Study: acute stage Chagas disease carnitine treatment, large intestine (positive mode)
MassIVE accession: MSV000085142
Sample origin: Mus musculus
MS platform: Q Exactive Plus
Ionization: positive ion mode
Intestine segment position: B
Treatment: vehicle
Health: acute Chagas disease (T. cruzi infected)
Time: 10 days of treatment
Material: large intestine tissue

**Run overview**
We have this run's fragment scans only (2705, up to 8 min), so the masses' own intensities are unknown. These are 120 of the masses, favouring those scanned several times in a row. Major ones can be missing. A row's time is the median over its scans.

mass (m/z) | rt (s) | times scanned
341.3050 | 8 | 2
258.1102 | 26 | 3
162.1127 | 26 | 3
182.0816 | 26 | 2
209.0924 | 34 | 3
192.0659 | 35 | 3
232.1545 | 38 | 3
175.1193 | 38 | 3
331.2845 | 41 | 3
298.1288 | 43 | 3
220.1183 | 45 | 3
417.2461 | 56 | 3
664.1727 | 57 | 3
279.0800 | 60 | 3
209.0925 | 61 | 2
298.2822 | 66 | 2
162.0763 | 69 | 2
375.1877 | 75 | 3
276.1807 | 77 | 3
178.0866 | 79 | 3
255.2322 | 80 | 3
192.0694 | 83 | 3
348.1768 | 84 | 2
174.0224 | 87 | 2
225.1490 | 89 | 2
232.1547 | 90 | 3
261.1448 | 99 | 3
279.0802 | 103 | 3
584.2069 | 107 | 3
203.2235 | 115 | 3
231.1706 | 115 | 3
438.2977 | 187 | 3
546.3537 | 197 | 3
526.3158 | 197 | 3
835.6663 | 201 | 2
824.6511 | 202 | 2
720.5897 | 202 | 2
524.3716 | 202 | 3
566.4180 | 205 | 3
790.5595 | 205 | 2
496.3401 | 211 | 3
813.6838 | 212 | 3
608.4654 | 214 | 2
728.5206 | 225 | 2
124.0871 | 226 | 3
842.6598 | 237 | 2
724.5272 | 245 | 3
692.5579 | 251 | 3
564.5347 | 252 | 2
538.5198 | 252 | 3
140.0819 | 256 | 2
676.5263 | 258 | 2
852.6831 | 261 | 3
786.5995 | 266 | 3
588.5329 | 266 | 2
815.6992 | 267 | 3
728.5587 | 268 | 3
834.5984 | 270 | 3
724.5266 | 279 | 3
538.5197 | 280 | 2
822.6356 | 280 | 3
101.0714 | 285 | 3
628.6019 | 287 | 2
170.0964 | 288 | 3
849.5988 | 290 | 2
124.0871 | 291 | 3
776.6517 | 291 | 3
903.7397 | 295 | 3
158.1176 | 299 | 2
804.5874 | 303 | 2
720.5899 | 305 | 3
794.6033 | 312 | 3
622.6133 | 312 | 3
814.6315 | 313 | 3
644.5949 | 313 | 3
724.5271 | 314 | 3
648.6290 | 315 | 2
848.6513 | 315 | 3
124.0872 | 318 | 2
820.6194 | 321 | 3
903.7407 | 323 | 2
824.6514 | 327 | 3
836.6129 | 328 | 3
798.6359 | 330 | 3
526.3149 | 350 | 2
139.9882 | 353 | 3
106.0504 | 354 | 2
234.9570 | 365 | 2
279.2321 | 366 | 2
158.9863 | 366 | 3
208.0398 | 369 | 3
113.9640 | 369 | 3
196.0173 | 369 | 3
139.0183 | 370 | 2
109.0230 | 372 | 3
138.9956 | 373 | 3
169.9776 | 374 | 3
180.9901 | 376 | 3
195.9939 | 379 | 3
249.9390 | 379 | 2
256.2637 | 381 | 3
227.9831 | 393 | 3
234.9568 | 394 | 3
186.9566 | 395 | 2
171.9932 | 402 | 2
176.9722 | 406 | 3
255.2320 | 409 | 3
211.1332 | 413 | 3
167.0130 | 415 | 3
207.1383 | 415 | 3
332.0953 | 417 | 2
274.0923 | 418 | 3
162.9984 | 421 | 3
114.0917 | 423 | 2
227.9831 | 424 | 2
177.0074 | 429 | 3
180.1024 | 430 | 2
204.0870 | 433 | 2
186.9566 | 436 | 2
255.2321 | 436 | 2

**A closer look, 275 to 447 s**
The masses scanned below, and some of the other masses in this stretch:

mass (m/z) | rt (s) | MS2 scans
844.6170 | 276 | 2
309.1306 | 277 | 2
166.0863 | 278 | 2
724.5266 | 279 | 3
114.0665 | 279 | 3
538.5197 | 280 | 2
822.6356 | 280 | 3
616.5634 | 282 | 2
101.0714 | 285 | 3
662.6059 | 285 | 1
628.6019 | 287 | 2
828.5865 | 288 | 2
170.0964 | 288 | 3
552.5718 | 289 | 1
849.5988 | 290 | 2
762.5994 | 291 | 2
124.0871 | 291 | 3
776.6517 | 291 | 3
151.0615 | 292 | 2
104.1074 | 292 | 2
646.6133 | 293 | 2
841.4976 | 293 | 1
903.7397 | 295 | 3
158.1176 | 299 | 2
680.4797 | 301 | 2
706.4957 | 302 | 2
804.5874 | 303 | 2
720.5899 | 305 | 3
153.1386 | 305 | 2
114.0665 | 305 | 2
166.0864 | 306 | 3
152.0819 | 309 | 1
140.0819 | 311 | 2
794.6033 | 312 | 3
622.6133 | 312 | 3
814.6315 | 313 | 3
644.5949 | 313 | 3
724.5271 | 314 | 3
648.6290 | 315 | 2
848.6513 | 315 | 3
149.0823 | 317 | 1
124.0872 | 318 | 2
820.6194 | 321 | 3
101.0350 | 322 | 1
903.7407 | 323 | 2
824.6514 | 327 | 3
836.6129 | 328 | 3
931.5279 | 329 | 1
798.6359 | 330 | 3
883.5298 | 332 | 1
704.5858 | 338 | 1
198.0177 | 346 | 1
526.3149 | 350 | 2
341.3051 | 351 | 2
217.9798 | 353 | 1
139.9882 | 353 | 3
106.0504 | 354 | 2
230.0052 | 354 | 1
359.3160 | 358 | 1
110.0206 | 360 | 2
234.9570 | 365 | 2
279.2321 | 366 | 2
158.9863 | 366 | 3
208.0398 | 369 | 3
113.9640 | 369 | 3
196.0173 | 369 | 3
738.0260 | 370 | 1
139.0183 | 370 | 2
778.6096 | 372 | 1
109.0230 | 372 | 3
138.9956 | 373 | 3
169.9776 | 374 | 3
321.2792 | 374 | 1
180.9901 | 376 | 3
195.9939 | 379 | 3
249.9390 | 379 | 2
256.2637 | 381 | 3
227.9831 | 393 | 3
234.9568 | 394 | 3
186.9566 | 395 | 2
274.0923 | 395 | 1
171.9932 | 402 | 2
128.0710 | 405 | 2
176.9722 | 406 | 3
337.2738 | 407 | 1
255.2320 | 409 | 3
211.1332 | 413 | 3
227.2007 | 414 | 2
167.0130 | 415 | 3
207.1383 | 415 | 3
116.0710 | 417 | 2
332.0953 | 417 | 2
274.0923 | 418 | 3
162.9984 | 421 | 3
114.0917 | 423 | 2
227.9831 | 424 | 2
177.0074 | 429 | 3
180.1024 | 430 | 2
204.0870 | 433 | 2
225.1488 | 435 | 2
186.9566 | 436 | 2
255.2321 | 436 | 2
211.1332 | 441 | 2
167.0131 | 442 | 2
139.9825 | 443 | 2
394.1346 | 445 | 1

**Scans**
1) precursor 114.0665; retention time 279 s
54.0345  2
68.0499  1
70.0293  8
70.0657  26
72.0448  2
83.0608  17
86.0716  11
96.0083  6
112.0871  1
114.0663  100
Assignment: The ion is C4H8N3O+.

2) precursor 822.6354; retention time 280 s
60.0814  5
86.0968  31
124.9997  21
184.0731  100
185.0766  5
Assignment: Probably PC O-40:5, C48H88NO7P, as [M+H]+. Confidence 0.89.
Annotated peaks:
  60.0814 = C3H10N+
  86.0968 = C5H12N+
  124.9997 = C2H6O4P+
  184.0731 = C5H15NO4P+

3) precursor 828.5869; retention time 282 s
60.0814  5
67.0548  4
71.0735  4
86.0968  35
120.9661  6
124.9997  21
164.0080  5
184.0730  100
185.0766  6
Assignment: Tentative composition C47H84NNaO7P+. Another ion of the same compound would help confirm this. Confidence 0.73.
Annotated peaks:
  60.0814 = C3H10N+
  67.0548 = C5H7+
  86.0968 = C5H12N+
  164.0080 = C2H8NNaO4P+

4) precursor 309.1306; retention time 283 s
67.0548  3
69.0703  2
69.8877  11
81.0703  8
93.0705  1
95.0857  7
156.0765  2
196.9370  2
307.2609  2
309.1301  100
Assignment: C14H22NaO6+; most likely C14H22O6 as [M+Na]+. No structure assigned. Another ion of the same compound would help confirm this. Confidence 0.80.
Annotated peaks:
  67.0548 = C5H7+
  69.0703 = C5H9+
  81.0703 = C6H9+
  93.0705 = C7H9+
  95.0857 = C7H11+
  309.1301 = C14H22NaO6+ (precursor)

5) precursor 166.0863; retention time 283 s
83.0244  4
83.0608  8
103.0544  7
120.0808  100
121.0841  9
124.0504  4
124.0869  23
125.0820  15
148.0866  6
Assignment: Likely Phenylalanine, NC(Cc1ccccc1)C(=O)O (C9H11NO2, [M+H]+). Confidence 0.89. Class: Carboxylic acids and derivatives.
Chance of each structure for C9H11NO2 [M+H]+:
  Phenylalanine, NC(Cc1ccccc1)C(=O)O 0.89
  none of these 0.11
Annotated peaks:
  103.0544 = C8H7+ (CH5NO2 lost)
  120.0808 = C8H10N+ phenylalanine immonium

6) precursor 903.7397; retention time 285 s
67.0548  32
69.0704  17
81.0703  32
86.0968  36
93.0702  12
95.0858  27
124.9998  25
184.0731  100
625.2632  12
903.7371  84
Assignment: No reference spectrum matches. No confident formula. Low-mass fragments fit 95.0858 C7H11+, 93.0702 C7H9+, 86.0968 C5H12N+, 81.0703 C6H9+, 69.0704 C5H9+, 67.0548 C5H7+.

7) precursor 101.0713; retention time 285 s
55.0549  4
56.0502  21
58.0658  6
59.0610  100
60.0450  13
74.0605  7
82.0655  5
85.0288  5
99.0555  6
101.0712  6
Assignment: C4H9N2O+; most likely C4H8N2O as [M+H]+. No structure assigned. Confidence 0.82.
Annotated peaks:
  56.0502 = C3H6N+ (CH3NO lost)
  58.0658 = C3H8N+ (HNCO lost)
  59.0610 = C2H7N2+ (C2H2O lost)
  60.0450 = C2H6NO+ (C2H3N lost)
  74.0605 = C3H8NO+ (HCN lost)
  101.0712 = C4H9N2O+ (precursor)

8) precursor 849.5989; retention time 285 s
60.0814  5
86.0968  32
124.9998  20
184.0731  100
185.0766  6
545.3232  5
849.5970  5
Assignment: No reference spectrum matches. No confident formula. Low-mass fragments fit 86.0968 C5H12N+, 60.0814 C3H10N+.

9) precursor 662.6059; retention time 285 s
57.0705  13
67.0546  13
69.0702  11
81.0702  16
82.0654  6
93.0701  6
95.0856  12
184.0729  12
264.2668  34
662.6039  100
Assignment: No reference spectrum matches. No confident formula. Low-mass fragments fit 95.0856 C7H11+, 93.0701 C7H9+, 82.0654 C5H8N+, 81.0702 C6H9+, 69.0702 C5H9+, 67.0546 C5H7+, 57.0705 C4H9+.

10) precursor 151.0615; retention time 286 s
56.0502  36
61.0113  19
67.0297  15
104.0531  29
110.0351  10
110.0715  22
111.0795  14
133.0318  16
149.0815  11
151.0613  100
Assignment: Tentative composition C6H7N4O+.

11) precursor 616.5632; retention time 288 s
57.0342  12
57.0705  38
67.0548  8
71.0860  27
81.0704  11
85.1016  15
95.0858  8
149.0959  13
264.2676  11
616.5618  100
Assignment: Tentative composition C38H75NNaO3+. Confidence 0.54.
Annotated peaks:
  57.0342 = C3H5O+
  57.0705 = C4H9+
  67.0548 = C5H7+
  71.0860 = C5H11+
  81.0704 = C6H9+
  85.1016 = C6H13+
  95.0858 = C7H11+
  149.0959 = C10H13O+
  264.2676 = C16H35NNa+
  616.5618 = C38H75NNaO3+ (precursor)

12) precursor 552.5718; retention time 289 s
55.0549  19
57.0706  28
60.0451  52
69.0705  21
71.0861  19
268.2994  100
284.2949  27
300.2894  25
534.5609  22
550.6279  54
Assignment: C36H74NO2+; most likely C36H73NO2 as [M+H]+. No structure assigned. Confidence 0.85.
Chance of each structure for C36H73NO2 [M+H]+:
  N-(12-hydroxyoctadecyl)octadecanamide, CCCCCCCCCCCCCCCCCC(=O)NCCCCCCCCCCCC(O)CCCCCC 0.06
  N-[(2S,3R)-3-hydroxyoctadecan-2-yl]octadecanamide, CCCCCCCCCCCCCCCCCC(=O)NC(C)C(O)CCCCCCCCCCCCCCC 0.05
  N-(1-hydroxyoctadecan-2-yl)octadecanamide, CCCCCCCCCCCCCCCCCC(=O)NC(CO)CCCCCCCCCCCCCCCC 0.04
  none of these 0.85
Annotated peaks:
  55.0549 = C4H7+
  57.0706 = C4H9+
  60.0451 = C2H6NO+
  69.0705 = C5H9+
  71.0861 = C5H11+
  268.2994 = C18H38N+
  284.2949 = C18H38NO+
  300.2894 = C18H38NO2+
  534.5609 = C36H72NO+ (H2O lost)

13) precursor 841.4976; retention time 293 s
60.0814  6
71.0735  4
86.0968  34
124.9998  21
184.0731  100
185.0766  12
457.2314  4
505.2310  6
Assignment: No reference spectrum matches. No confident formula. Low-mass fragments fit 86.0968 C5H12N+, 60.0814 C3H10N+.

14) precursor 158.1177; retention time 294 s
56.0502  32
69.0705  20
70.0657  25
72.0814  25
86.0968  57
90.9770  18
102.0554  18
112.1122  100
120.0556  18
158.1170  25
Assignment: C8H16NO2+; most likely C8H15NO2 as [M+H]+. No structure assigned. Confidence 0.85.
Chance of each structure for C8H15NO2 [M+H]+:
  2-(ethenylamino)-4-methylpentanoic acid, C=CNC(CC(C)C)C(=O)O 0.13
  2-methyl-4-(2-methylpropyl)-1,3-oxazolidin-5-one, CC(C)CC1NC(C)OC1=O 0.04
  none of these 0.83
Annotated peaks:
  56.0502 = C3H6N+
  69.0705 = C5H9+ (C3H7NO2 lost)
  70.0657 = C4H8N+ (C4H8O2 lost)
  72.0814 = C4H10N+ (C4H6O2 lost)
  86.0968 = C5H12N+ (C3H4O2 lost)
  102.0554 = C4H8NO2+ (C4H8 lost)
  112.1122 = C7H14N+ (CH2O2 lost)
  158.1170 = C8H16NO2+ (precursor)

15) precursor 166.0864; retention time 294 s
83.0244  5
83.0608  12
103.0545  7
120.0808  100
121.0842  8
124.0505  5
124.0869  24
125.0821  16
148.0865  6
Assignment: Likely Phenylalanine, NC(Cc1ccccc1)C(=O)O (C9H11NO2, [M+H]+). Confidence 0.88. Class: Carboxylic acids and derivatives.
Chance of each structure for C9H11NO2 [M+H]+:
  Phenylalanine, NC(Cc1ccccc1)C(=O)O 0.88
  none of these 0.12
Annotated peaks:
  103.0545 = C8H7+ (CH5NO2 lost)
  120.0808 = C8H10N+ phenylalanine immonium

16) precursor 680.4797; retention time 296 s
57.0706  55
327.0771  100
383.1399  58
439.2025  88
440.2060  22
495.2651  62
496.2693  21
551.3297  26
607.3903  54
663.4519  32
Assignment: Likely Tris(2,4-di-tert-butylphenyl)phosphate, CC(C)(C)c1ccc(OP(=O)(Oc2ccc(C(C)(C)C)cc2C(C)(C)C)Oc2ccc(C(C)(C)C)cc2C(C)(C)C)c(C(C)(C)C)c1 (C42H63O4P, [M+NH4]+). Confidence 0.72. Class: Organic phosphoric acids and derivatives.
Chance of each structure for C42H63O4P [M+NH4]+:
  Tris(2,4-di-tert-butylphenyl)phosphate, CC(C)(C)c1ccc(OP(=O)(Oc2ccc(C(C)(C)C)cc2C(C)(C)C)Oc2ccc(C(C)(C)C)cc2C(C)(C)C)c(C(C)(C)C)c1 0.72
  none of these 0.28
Annotated peaks:
  57.0706 = C4H9+
  327.0771 = C18H16O4P+
  383.1399 = C22H24O4P+
  439.2025 = C26H32O4P+
  495.2651 = C30H40O4P+
  551.3297 = C34H48O4P+
  607.3903 = C38H56O4P+ (C4H11N lost)
  663.4519 = C42H64O4P+ (NH3 lost)

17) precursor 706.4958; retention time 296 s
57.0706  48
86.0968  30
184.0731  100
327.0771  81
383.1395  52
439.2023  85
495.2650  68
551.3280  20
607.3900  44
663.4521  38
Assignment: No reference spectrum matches. No confident formula. Low-mass fragments fit 86.0968 C5H12N+, 57.0706 C4H9+.

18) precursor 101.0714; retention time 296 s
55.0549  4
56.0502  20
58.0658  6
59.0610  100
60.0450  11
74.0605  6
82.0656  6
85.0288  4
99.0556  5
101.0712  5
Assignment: C4H9N2O+; most likely C4H8N2O as [M+H]+. No structure assigned. Confidence 0.82.
Annotated peaks:
  56.0502 = C3H6N+ (CH3NO lost)
  58.0658 = C3H8N+ (HNCO lost)
  59.0610 = C2H7N2+ (C2H2O lost)
  60.0450 = C2H6NO+ (C2H3N lost)
  74.0605 = C3H8NO+ (HCN lost)
  101.0712 = C4H9N2O+ (precursor)

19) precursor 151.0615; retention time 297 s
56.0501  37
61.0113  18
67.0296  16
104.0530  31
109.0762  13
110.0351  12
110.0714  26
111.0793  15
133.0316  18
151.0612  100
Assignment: Tentative composition C6H7N4O+.

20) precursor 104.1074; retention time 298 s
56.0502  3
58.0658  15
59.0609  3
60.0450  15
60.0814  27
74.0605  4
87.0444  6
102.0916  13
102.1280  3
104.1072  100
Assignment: Tentative composition C5H14NO+. Confidence 0.83.
Annotated peaks:
  56.0502 = C3H6N+
  58.0658 = C3H8N+ (C2H6O lost)
  60.0450 = C2H6NO+ (C3H8 lost)
  60.0814 = C3H10N+ (C2H4O lost)
  74.0605 = C3H8NO+ (C2H6 lost)
  104.1072 = C5H14NO+ (precursor)

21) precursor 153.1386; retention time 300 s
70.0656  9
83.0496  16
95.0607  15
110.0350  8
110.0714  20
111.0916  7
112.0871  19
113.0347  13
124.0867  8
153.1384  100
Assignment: Tentative composition C9H17N2+. This scan alone may not settle the call.

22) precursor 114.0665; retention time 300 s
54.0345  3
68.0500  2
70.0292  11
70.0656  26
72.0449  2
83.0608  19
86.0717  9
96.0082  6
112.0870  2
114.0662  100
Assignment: The ion is C4H8N3O+.

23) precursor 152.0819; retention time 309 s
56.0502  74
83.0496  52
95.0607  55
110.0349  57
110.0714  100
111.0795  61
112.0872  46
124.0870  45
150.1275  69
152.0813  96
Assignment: Tentative composition C7H10N3O+. Confidence 0.86.
Annotated peaks:
  56.0502 = C3H6N+ (C4H4N2O lost)
  83.0496 = C5H7O+ (C2H3N3 lost)
  95.0607 = C5H7N2+ (C2H3NO lost)
  110.0349 = C4H4N3O+ (C3H6 lost)
  110.0714 = C5H8N3+ (C2H2O lost)
  124.0870 = C6H10N3+ (CO lost)
  152.0813 = C7H10N3O+ (precursor)

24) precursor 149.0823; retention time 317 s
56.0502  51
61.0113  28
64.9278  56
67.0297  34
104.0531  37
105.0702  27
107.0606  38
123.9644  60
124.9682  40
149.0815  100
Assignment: Tentative composition C7H9N4+.

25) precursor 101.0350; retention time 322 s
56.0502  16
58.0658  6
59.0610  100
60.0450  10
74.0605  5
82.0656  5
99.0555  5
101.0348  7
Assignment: C3H5N2O2+; most likely C3H4N2O2 as [M+H]+. No structure assigned. Much of the strong signal is not assigned to this ion.

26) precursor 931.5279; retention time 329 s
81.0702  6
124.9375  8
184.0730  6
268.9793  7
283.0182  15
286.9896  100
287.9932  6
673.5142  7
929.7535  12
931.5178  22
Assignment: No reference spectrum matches. No confident formula. Low-mass fragments fit 81.0702 C6H9+.

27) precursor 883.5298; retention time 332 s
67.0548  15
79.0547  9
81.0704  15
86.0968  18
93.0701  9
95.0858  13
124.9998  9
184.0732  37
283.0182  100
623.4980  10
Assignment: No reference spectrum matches. No confident formula. Low-mass fragments fit 95.0858 C7H11+, 93.0701 C7H9+, 86.0968 C5H12N+, 81.0704 C6H9+, 79.0547 C6H7+, 67.0548 C5H7+.

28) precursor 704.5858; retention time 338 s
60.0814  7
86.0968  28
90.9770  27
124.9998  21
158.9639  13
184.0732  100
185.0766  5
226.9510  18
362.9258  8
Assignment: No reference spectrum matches. No confident formula. Low-mass fragments fit 86.0968 C5H12N+, 60.0814 C3H10N+.

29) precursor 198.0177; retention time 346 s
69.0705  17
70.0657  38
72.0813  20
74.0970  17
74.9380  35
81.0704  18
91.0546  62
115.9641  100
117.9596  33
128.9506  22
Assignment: Likely inorganic or metal-containing ion. This scan alone may not settle the call. Confidence 0.78.

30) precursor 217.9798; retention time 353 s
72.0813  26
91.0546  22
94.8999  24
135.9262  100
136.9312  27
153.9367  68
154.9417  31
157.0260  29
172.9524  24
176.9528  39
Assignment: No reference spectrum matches. No confident formula.

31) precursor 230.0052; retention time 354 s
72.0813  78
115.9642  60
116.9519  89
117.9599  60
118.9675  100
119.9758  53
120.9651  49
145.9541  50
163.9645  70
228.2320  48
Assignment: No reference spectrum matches. No confident formula.

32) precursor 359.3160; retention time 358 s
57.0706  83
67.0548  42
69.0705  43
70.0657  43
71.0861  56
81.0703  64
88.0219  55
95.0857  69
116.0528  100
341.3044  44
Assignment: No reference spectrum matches. No confident formula. Low-mass fragments fit 95.0857 C7H11+, 81.0703 C6H9+, 71.0861 C5H11+, 70.0657 C4H8N+, 69.0705 C5H9+, 67.0548 C5H7+, 57.0706 C4H9+. Possible markers: 70.0657 (proline immonium).

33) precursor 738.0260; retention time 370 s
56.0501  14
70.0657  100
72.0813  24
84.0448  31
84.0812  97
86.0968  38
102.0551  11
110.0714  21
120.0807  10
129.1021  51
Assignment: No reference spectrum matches. No confident formula. Low-mass fragments fit 120.0807 C8H10N+, 110.0714 C5H8N3+, 102.0551 C4H8NO2+, 86.0968 C5H12N+, 84.0812 C5H10N+, 84.0448 C4H6NO+, 72.0813 C4H10N+, 70.0657 C4H8N+, 56.0501 C3H6N+. Possible markers: 110.0714 (histidine immonium), 86.0968 (leucine or isoleucine immonium), 84.0812 (lysine or pipecolate immonium).

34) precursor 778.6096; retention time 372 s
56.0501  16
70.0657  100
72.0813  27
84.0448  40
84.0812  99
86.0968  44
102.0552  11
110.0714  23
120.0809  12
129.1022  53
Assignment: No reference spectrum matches. No confident formula. Low-mass fragments fit 120.0809 C8H10N+, 110.0714 C5H8N3+, 102.0552 C4H8NO2+, 86.0968 C5H12N+, 84.0812 C5H10N+, 84.0448 C4H6NO+, 72.0813 C4H10N+, 70.0657 C4H8N+, 56.0501 C3H6N+. Possible markers: 110.0714 (histidine immonium), 86.0968 (leucine or isoleucine immonium), 84.0812 (lysine or pipecolate immonium).

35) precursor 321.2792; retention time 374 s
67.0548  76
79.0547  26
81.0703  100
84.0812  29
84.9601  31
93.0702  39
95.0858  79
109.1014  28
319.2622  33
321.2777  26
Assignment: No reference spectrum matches. No confident formula. Low-mass fragments fit 109.1014 C8H13+, 95.0858 C7H11+, 93.0702 C7H9+, 84.0812 C5H10N+, 81.0703 C6H9+, 79.0547 C6H7+, 67.0548 C5H7+. Possible markers: 84.0812 (lysine or pipecolate immonium).

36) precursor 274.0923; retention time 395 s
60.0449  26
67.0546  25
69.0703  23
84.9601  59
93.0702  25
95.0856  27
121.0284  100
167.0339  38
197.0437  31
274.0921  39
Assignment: Tentatively 5-N-Acetyl-2-deoxy-2,3-didehydro-neuraminic acid, CC(=O)NC1C(O)C=C(C(=O)O)OC1C(O)C(O)CO or a related isomer (C11H17NO8, [M+H-H2O]+). Confidence 0.52.
Chance of each structure for C11H17NO8 [M+H-H2O]+:
  5-N-Acetyl-2-deoxy-2,3-didehydro-neuraminic acid, CC(=O)NC1C(O)C=C(C(=O)O)OC1C(O)C(O)CO 0.48
  CC(=O)NC1C2CC(O)(OC1C(O)C(O)CO)C(=O)O2 0.06
  none of these 0.46
Annotated peaks:
  60.0449 = C2H6NO+
  67.0546 = C5H7+
  69.0703 = C5H9+
  93.0702 = C7H9+
  95.0856 = C7H11+
  121.0284 = C7H5O2+
  167.0339 = C8H7O4+
  274.0921 = C11H16NO7+ (precursor)

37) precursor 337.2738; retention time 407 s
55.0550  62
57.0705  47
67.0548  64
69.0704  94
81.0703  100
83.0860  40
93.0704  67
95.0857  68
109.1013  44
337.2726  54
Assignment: Probably MG 18:2, C21H38O4, as [M+H-H2O]+. Confidence 0.88.
Annotated peaks:
  55.0550 = C4H7+
  57.0705 = C4H9+
  67.0548 = C5H7+
  69.0704 = C5H9+
  81.0703 = C6H9+
  83.0860 = C6H11+
  93.0704 = C7H9+
  95.0857 = C7H11+
  109.1013 = C8H13+
  337.2726 = C21H37O3+ (precursor)

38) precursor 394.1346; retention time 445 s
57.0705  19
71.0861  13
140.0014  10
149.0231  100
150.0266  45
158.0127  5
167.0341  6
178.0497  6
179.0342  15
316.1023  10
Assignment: C15H24NO11+; most likely C15H23NO11 as [M+H]+. No structure assigned. Confidence 0.83.
Chance of each structure for C15H23NO11 [M+H]+:
  CC(=O)NC1C(O)CC(O)(C(=O)O)OC1C(OC(C)=O)C(O)COC(C)=O 0.10
  CC(=O)NC(C(O)CC(=O)C(=O)O)C(O)C(OC(C)=O)C(O)COC(C)=O 0.04
  CC(=O)NC1C(O)CC(O)(C(=O)O)OC1C(O)C(COC(C)=O)OC(C)=O 0.04
  none of these 0.82
Annotated peaks:
  57.0705 = C4H9+
  71.0861 = C5H11+
  149.0231 = C8H5O3+
  167.0341 = C8H7O4+
  178.0497 = C9H8NO3+
  179.0342 = C9H7O4+
  316.1023 = C13H18NO8+ (C2H6O3 lost)

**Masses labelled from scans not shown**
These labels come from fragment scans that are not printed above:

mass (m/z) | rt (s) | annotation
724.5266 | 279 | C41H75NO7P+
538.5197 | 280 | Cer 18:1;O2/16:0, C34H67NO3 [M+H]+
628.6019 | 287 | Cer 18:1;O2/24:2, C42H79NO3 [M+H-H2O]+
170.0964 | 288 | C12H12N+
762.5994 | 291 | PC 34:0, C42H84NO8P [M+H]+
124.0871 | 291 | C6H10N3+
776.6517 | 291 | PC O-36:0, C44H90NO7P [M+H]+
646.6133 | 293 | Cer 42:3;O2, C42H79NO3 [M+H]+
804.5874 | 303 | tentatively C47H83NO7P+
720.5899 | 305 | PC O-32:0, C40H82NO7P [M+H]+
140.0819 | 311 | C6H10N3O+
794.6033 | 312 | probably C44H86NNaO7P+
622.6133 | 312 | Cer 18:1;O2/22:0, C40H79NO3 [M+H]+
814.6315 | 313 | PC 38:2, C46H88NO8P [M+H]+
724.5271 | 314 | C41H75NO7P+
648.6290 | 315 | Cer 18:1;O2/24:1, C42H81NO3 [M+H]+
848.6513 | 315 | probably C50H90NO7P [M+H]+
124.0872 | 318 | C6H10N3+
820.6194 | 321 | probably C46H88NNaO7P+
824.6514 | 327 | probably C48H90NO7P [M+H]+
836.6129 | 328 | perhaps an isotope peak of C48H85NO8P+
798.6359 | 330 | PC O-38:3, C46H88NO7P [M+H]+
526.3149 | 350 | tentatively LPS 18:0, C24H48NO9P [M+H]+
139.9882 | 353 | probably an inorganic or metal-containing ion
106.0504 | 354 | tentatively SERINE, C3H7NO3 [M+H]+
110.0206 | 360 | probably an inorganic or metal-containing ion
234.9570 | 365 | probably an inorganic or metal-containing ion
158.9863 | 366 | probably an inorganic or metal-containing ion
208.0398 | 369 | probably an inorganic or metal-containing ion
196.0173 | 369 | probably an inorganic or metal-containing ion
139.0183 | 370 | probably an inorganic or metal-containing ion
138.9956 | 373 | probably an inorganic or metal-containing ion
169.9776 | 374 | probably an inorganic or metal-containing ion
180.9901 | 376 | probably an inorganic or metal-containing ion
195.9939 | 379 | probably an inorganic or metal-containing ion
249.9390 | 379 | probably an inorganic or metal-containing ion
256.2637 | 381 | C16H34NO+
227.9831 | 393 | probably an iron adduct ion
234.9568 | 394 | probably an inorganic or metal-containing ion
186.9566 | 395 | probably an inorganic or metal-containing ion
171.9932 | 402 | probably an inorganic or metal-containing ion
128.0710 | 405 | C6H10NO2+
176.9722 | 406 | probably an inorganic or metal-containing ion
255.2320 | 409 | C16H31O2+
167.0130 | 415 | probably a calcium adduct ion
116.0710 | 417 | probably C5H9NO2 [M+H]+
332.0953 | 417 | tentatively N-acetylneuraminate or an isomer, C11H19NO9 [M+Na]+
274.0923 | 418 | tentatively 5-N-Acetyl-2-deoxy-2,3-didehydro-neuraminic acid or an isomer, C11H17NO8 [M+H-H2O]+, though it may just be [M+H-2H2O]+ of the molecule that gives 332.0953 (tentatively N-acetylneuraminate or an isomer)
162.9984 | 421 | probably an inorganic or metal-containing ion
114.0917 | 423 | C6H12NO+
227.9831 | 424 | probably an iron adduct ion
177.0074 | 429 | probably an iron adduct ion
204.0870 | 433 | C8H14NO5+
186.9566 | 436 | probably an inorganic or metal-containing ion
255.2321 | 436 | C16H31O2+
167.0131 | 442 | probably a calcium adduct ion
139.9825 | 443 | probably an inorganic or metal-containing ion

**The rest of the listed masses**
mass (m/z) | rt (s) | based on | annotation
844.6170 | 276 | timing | probably [M+Na]+ of the molecule that gives 822.6356 (likely PC O-40:5)
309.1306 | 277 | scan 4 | probably C14H22O6 [M+Na]+
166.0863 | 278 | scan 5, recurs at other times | likely Phenylalanine, C9H11NO2 [M+H]+ (perhaps background, or a peak's tail)
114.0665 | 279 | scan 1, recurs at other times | probably C4H8N3O+ (perhaps background, or a peak's tail)
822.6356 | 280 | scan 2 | likely PC O-40:5, C48H88NO7P [M+H]+
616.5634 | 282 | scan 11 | tentatively C38H75NNaO3+
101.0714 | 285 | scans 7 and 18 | probably C4H8N2O [M+H]+
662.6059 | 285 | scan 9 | unassigned
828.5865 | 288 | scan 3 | tentatively C47H84NNaO7P+
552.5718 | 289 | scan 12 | probably C36H73NO2 [M+H]+
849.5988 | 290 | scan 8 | unassigned
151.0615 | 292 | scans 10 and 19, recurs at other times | tentatively C6H7N4O+ (perhaps background, or a peak's tail)
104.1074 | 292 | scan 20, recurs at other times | tentatively C5H14NO+ (perhaps background, or a peak's tail)
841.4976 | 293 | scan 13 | unassigned
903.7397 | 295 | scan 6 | unassigned
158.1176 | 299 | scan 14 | probably C8H15NO2 [M+H]+
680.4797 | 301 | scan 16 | likely Tris(2,4-di-tert-butylphenyl)phosphate, C42H63O4P [M+NH4]+, usually a lab contaminant
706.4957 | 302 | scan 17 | unassigned
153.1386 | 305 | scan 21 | tentatively C9H17N2+
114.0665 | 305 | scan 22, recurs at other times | probably C4H8N3O+ (perhaps background, or a peak's tail)
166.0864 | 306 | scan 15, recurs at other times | likely Phenylalanine, C9H11NO2 [M+H]+ (perhaps background, or a peak's tail)
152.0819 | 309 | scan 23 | tentatively C7H10N3O+
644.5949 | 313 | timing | probably [M+Na]+ of the molecule that gives 622.6133 (Cer 18:1;O2/22:0)
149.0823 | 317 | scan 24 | tentatively C7H9N4+
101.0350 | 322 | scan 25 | probably C3H4N2O2 [M+H]+ (the spectrum may be mixed)
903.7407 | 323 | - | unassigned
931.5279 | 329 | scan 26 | unassigned
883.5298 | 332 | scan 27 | unassigned
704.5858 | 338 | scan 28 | unassigned
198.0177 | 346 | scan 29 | probably an inorganic or metal-containing ion
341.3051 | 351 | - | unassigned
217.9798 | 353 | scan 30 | unassigned
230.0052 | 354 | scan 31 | unassigned
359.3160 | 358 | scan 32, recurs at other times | unassigned (perhaps background, or a peak's tail)
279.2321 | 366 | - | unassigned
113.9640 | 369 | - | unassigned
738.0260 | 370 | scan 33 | unassigned
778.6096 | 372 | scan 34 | unassigned
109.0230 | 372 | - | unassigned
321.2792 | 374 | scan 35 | unassigned
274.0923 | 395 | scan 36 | tentatively 5-N-Acetyl-2-deoxy-2,3-didehydro-neuraminic acid or an isomer, C11H17NO8 [M+H-H2O]+
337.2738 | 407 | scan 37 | likely MG 18:2, C21H38O4 [M+H-H2O]+
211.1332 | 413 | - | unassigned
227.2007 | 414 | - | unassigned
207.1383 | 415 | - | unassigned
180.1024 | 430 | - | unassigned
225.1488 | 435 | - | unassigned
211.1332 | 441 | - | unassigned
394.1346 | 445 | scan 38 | probably C15H23NO11 [M+H]+

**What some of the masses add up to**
- At 280 s, 2 masses probably come from one molecule, likely PC O-40:5 (C48H88NO7P): 822.6356 [M+H]+ and 844.6170 [M+Na]+.
- At 312 s, 2 masses probably come from one molecule, Cer 18:1;O2/22:0 (C40H79NO3): 622.6133 [M+H]+ and 644.5949 [M+Na]+.